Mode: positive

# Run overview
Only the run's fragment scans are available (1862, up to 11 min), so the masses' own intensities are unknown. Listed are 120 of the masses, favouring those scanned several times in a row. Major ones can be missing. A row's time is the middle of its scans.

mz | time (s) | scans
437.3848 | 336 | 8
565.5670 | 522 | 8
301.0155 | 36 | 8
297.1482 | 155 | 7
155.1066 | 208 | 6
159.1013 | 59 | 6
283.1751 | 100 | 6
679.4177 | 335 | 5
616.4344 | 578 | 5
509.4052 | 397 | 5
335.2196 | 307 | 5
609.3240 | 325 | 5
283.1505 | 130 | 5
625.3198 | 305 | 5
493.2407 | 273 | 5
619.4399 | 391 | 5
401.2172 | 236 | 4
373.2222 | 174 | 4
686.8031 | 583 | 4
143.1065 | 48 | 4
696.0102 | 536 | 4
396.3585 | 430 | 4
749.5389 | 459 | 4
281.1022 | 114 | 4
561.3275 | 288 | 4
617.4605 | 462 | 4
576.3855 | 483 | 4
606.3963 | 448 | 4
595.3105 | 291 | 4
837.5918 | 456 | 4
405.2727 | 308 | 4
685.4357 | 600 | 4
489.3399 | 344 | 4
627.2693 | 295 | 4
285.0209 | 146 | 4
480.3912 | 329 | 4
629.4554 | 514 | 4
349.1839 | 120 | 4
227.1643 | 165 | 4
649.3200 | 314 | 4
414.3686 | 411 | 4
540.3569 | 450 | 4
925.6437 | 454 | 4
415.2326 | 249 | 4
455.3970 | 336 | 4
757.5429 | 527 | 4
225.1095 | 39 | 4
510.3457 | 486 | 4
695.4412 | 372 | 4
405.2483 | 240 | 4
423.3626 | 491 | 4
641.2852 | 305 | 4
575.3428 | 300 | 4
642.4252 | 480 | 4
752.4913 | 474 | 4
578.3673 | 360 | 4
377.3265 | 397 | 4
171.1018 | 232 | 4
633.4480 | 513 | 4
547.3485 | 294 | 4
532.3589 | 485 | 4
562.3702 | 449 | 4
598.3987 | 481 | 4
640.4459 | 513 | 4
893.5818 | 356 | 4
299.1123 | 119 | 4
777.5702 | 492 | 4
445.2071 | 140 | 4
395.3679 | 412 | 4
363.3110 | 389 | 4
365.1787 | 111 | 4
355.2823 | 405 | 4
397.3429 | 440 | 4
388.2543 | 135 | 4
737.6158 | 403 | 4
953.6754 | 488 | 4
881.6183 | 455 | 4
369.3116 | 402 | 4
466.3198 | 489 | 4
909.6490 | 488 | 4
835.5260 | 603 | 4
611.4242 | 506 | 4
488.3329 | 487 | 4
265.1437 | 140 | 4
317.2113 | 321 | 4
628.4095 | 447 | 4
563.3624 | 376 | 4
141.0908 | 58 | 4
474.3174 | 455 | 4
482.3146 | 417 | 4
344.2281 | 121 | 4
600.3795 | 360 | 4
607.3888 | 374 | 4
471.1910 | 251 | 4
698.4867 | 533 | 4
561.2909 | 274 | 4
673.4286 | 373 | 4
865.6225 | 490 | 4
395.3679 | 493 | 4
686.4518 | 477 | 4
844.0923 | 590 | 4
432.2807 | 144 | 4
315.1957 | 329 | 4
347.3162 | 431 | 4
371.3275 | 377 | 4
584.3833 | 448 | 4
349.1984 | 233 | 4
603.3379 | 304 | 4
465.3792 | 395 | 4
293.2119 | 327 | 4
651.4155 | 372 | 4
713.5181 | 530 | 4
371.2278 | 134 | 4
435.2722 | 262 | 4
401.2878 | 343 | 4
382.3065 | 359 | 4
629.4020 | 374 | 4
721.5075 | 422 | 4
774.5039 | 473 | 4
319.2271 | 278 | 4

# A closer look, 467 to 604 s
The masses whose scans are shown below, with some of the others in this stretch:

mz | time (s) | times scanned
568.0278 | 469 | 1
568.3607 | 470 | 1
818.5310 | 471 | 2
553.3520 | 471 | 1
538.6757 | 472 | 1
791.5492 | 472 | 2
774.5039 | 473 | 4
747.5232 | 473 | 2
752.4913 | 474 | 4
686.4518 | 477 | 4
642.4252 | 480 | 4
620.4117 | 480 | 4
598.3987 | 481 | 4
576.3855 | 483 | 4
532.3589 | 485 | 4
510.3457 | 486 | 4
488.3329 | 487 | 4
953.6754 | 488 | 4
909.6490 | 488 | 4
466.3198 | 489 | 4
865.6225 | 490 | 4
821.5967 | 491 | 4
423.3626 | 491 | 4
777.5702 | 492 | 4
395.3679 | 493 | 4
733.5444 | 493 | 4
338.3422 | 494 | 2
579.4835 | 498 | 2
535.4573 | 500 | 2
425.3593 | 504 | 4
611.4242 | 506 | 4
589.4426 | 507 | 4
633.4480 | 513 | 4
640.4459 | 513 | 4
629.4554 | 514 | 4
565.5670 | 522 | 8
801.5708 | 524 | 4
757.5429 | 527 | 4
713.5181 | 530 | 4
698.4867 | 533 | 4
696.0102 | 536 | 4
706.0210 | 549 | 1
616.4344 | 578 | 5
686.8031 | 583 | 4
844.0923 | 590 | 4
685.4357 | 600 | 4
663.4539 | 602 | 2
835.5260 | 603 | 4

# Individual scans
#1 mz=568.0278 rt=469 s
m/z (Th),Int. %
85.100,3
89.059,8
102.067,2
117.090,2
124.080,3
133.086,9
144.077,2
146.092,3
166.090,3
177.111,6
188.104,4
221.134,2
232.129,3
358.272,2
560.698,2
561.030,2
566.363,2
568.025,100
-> By mass alone: 146.092 C5H12N3O2+, 133.086 C6H13O3+, 89.059 C4H9O2+. No formula scored well. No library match.

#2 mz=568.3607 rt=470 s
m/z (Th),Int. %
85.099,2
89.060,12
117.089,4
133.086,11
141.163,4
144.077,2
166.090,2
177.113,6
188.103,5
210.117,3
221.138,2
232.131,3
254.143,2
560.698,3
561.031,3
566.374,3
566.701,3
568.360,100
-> By mass alone: 144.077 C5H10N3O2+, 141.163 C10H21+, 133.086 C6H13O3+, 89.060 C4H9O2+. No formula scored well. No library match.

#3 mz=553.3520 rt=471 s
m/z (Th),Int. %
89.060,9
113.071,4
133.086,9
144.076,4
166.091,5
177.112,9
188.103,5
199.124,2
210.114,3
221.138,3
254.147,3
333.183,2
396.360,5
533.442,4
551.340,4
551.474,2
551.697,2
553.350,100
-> Tentative composition C32H50NaO6+. A better scan would help confirm this. Estimated probability 0.68.
Peak formulas, by exact mass:
553.350 = precursor
333.183 = C21H26NaO2+

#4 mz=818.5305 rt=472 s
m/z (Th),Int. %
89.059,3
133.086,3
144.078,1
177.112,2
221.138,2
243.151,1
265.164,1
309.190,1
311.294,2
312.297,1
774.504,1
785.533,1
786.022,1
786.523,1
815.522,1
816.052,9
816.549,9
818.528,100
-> Tentative composition C46H77NO9P+. A better scan would help confirm this.

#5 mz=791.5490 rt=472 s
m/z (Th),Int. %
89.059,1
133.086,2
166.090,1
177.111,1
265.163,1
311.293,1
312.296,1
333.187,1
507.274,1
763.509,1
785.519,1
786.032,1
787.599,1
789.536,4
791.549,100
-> Tentative composition C40H80NaO13+.

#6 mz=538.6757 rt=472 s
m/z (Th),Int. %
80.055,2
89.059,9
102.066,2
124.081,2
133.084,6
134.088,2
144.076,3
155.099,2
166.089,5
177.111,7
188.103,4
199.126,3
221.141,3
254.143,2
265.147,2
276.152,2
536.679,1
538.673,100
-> By mass alone: 144.076 C5H10N3O2+, 102.066 C3H8N3O+, 89.059 C4H9O2+. No formula scored well. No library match.

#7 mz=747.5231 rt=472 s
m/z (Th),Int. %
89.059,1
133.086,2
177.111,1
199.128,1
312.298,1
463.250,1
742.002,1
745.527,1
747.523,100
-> Tentative composition C38H76NaO12+. A better scan would help confirm this. Estimated probability 0.78.
Ranked candidates for C38H76O12 [M+Na]+:
CCCCCCCCCCCCCCCCCC(=O)OCCOCCOCCOCCOCCOCCOCCOCCOCCOCCO (0.29)
something else (0.71)
Peak formulas, by exact mass:
747.523 = precursor
463.250 = C20H40NaO10+
177.111 = C8H17O4+
133.086 = C6H13O3+
89.059 = C4H9O2+

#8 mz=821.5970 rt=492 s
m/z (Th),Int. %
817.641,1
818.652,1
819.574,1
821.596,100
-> Tentative composition C42H86NaO13+. This ion alone may not settle the call.

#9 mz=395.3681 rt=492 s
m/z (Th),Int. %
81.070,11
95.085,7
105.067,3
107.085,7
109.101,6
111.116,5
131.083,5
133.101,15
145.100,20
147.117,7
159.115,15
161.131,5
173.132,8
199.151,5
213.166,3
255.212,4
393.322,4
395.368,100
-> Tentative composition C29H47+. Estimated probability 0.88.
Ranked candidates:
Ikshusterol, CCC(CCC(C)C1CCC2C3C(O)C=C4CC(O)CCC4(C)C3CCC12C)C(C)C as [M+H-2H2O]+ (0.19)
Stigmast-4-ene-3,6-diol, CCC(CCC(C)C1CCC2C3CC(O)C4=CC(O)CCC4(C)C3CCC12C)C(C)C as [M+H-2H2O]+ (0.04)
CCC(CCC(C)C1CCC2C3C=CC4=CC=CCC4(C)C3CCC12C)C(C)C as [M+H]+ (0.04)
something else (0.73)
Peak formulas, by exact mass:
395.368 = precursor
173.132 = C13H17+
147.117 = C11H15+
145.100 = C11H13+
133.101 = C10H13+
111.116 = C8H15+
109.101 = C8H13+
107.085 = C8H11+
95.085 = C7H11+
81.070 = C6H9+

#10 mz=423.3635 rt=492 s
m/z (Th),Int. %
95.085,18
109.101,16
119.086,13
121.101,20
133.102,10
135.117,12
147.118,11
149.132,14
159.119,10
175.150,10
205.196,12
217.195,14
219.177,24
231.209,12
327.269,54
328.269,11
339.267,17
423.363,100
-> Ion C30H47O+, likely [M+H]+ of C30H46O; structure open. Estimated probability 0.83.
Peak formulas, by exact mass:
423.363 = precursor
339.267 = C24H35O+
327.269 = C23H35O+
217.195 = C16H25+
149.132 = C11H17+
135.117 = C10H15+
121.101 = C9H13+
109.101 = C8H13+
95.085 = C7H11+

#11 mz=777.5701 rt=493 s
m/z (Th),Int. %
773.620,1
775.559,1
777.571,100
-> Composition C40H82NaO12+; not identified further. This ion alone may not settle the call.

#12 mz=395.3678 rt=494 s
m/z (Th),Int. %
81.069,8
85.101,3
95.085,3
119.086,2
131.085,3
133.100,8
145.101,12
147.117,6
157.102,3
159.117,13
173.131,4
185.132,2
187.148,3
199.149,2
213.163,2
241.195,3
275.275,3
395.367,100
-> Tentative composition C29H47+. Estimated probability 0.88.
Ranked candidates:
Ikshusterol, CCC(CCC(C)C1CCC2C3C(O)C=C4CC(O)CCC4(C)C3CCC12C)C(C)C as [M+H-2H2O]+ (0.19)
Stigmast-4-ene-3,6-diol, CCC(CCC(C)C1CCC2C3CC(O)C4=CC(O)CCC4(C)C3CCC12C)C(C)C as [M+H-2H2O]+ (0.04)
CCC(CCC(C)C1CCC2C3C=CC4=CC=CCC4(C)C3CCC12C)C(C)C as [M+H]+ (0.04)
something else (0.73)
Peak formulas, by exact mass:
395.367 = precursor
241.195 = C18H25+
213.163 = C16H21+
199.149 = C15H19+
187.148 = C14H19+
185.132 = C14H17+
173.131 = C13H17+
159.117 = C12H15+
147.117 = C11H15+
145.101 = C11H13+
131.085 = C10H11+
119.086 = C9H11+
95.085 = C7H11+
85.101 = C6H13+
81.069 = C6H9+

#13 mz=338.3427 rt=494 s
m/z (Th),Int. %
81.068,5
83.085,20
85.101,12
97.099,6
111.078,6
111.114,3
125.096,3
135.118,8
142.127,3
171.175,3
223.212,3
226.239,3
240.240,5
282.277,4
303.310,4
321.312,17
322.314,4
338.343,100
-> Composition C22H44NO+; not identified further.

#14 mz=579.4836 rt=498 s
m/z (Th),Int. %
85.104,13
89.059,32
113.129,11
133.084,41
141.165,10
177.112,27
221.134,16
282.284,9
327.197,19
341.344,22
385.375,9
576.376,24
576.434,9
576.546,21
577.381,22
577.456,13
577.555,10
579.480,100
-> Tentative composition C32H67O8+. A better scan would help confirm this.

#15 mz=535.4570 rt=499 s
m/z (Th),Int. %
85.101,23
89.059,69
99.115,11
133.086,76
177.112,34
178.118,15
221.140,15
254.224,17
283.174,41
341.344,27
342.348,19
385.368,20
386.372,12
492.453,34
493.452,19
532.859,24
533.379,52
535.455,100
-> Ion C30H63O7+, likely [M+H]+ of C30H62O7; structure open. Estimated probability 0.90.
Ranked candidates for C30H62O7 [M+H]+:
CCCCCCCCCCCCCCCCCCOCCOCCOCCOCCOCCOCCO (0.45)
something else (0.55)
Peak formulas, by exact mass:
535.455 = precursor
385.368 = C24H49O3+
283.174 = C12H27O7+
85.101 = C6H13+

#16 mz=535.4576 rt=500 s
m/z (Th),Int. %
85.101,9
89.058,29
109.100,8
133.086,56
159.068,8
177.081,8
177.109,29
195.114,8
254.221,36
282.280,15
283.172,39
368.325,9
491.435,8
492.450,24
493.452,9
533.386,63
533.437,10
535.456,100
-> Tentative composition C30H63O7+. A better scan would help confirm this.

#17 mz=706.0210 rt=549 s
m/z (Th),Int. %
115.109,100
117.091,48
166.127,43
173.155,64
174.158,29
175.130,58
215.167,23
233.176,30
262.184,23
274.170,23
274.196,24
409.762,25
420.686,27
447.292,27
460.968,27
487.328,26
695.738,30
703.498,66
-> By mass alone: 117.091 C6H13O2+. No formula scored well. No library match.

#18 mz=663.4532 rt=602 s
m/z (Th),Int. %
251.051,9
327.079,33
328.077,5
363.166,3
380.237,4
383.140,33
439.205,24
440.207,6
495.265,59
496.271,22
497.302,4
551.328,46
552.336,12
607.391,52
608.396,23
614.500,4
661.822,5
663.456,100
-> Formula C42H63O4P, ion [M+H]+. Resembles Tris(2,4-di-tert-butylphenyl)phosphate (CC(C)(C)c1ccc(OP(=O)(Oc2ccc(C(C)(C)C)cc2C(C)(C)C)Oc2ccc(C(C)(C)C)cc2C(C)(C)C)c(C(C)(C)C)c1) but not peak for peak; possibly an isomer.
Peak formulas, by exact mass:
663.456 = precursor
607.391 = C38H56O4P+
552.336 = C34H49O4P+•
551.328 = C34H48O4P+
495.265 = C30H40O4P+
383.140 = C22H24O4P+

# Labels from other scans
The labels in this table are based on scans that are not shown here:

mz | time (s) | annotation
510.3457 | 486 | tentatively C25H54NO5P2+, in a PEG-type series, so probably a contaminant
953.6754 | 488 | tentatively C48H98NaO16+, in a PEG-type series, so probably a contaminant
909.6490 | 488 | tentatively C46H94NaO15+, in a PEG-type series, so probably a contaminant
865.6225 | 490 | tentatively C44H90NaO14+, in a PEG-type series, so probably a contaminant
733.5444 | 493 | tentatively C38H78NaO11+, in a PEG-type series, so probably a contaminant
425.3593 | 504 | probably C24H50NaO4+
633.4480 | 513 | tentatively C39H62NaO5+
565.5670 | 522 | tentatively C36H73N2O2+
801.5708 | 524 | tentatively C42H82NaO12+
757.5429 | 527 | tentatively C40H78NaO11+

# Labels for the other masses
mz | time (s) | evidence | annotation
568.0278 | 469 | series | likely a PEG-type polymer or detergent, one of a series with steps of C2H4O
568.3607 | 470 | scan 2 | unlabelled
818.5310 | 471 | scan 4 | tentatively C46H77NO9P+, in a PEG-type series, so probably a contaminant
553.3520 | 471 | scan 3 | tentatively C32H50NaO6+, in a PEG-type series, so probably a contaminant
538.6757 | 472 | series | likely a PEG-type polymer or detergent, one of a series with steps of C2H4O
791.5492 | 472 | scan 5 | tentatively C40H80NaO13+
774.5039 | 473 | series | likely a PEG-type polymer or detergent, one of a series with steps of C2H4O
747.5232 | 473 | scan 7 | tentatively C38H76NaO12+
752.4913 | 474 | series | likely a PEG-type polymer or detergent, one of a series with steps of C2H4O
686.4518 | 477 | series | likely a PEG-type polymer or detergent, one of a series with steps of C2H4O
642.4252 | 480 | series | likely a PEG-type polymer or detergent, one of a series with steps of C2H4O
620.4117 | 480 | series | likely a PEG-type polymer or detergent, one of a series with steps of C2H4O
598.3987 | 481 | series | likely a PEG-type polymer or detergent, one of a series with steps of C2H4O
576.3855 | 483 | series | likely a PEG-type polymer or detergent, one of a series with steps of C2H4O
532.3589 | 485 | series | likely a PEG-type polymer or detergent, one of a series with steps of C2H4O
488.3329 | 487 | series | likely a PEG-type polymer or detergent, one of a series with steps of C2H4O
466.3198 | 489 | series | likely a PEG-type polymer or detergent, one of a series with steps of C2H4O
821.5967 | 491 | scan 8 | tentatively C42H86NaO13+, in a PEG-type series, so probably a contaminant
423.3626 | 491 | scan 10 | probably C30H46O [M+H]+
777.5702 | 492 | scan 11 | probably C40H82NaO12+, in a PEG-type series, so probably a contaminant
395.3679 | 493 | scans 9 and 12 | tentatively C29H47+
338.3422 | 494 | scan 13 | probably C22H44NO+
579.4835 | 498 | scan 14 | tentatively C32H67O8+
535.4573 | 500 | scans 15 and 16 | probably C30H62O7 [M+H]+
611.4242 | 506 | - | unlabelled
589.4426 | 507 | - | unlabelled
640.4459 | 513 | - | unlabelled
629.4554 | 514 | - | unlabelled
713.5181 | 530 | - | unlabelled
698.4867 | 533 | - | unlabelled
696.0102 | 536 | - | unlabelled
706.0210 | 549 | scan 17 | unlabelled
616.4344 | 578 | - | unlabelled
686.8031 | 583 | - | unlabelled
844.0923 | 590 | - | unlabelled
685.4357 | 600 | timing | probably [M+Na]+ of the molecule that gives 663.4539 (tentatively Tris(2,4-di-tert-butylphenyl)phosphate or an isomer), usually a lab contaminant
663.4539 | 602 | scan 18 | tentatively Tris(2,4-di-tert-butylphenyl)phosphate or an isomer, C42H63O4P [M+H]+, usually a lab contaminant
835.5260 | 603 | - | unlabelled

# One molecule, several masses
- At 602 s, 2 masses probably come from one molecule, tentatively Tris(2,4-di-tert-butylphenyl)phosphate or an isomer (C42H63O4P), usually a lab contaminant: 663.4539 [M+H]+ and 685.4357 [M+Na]+.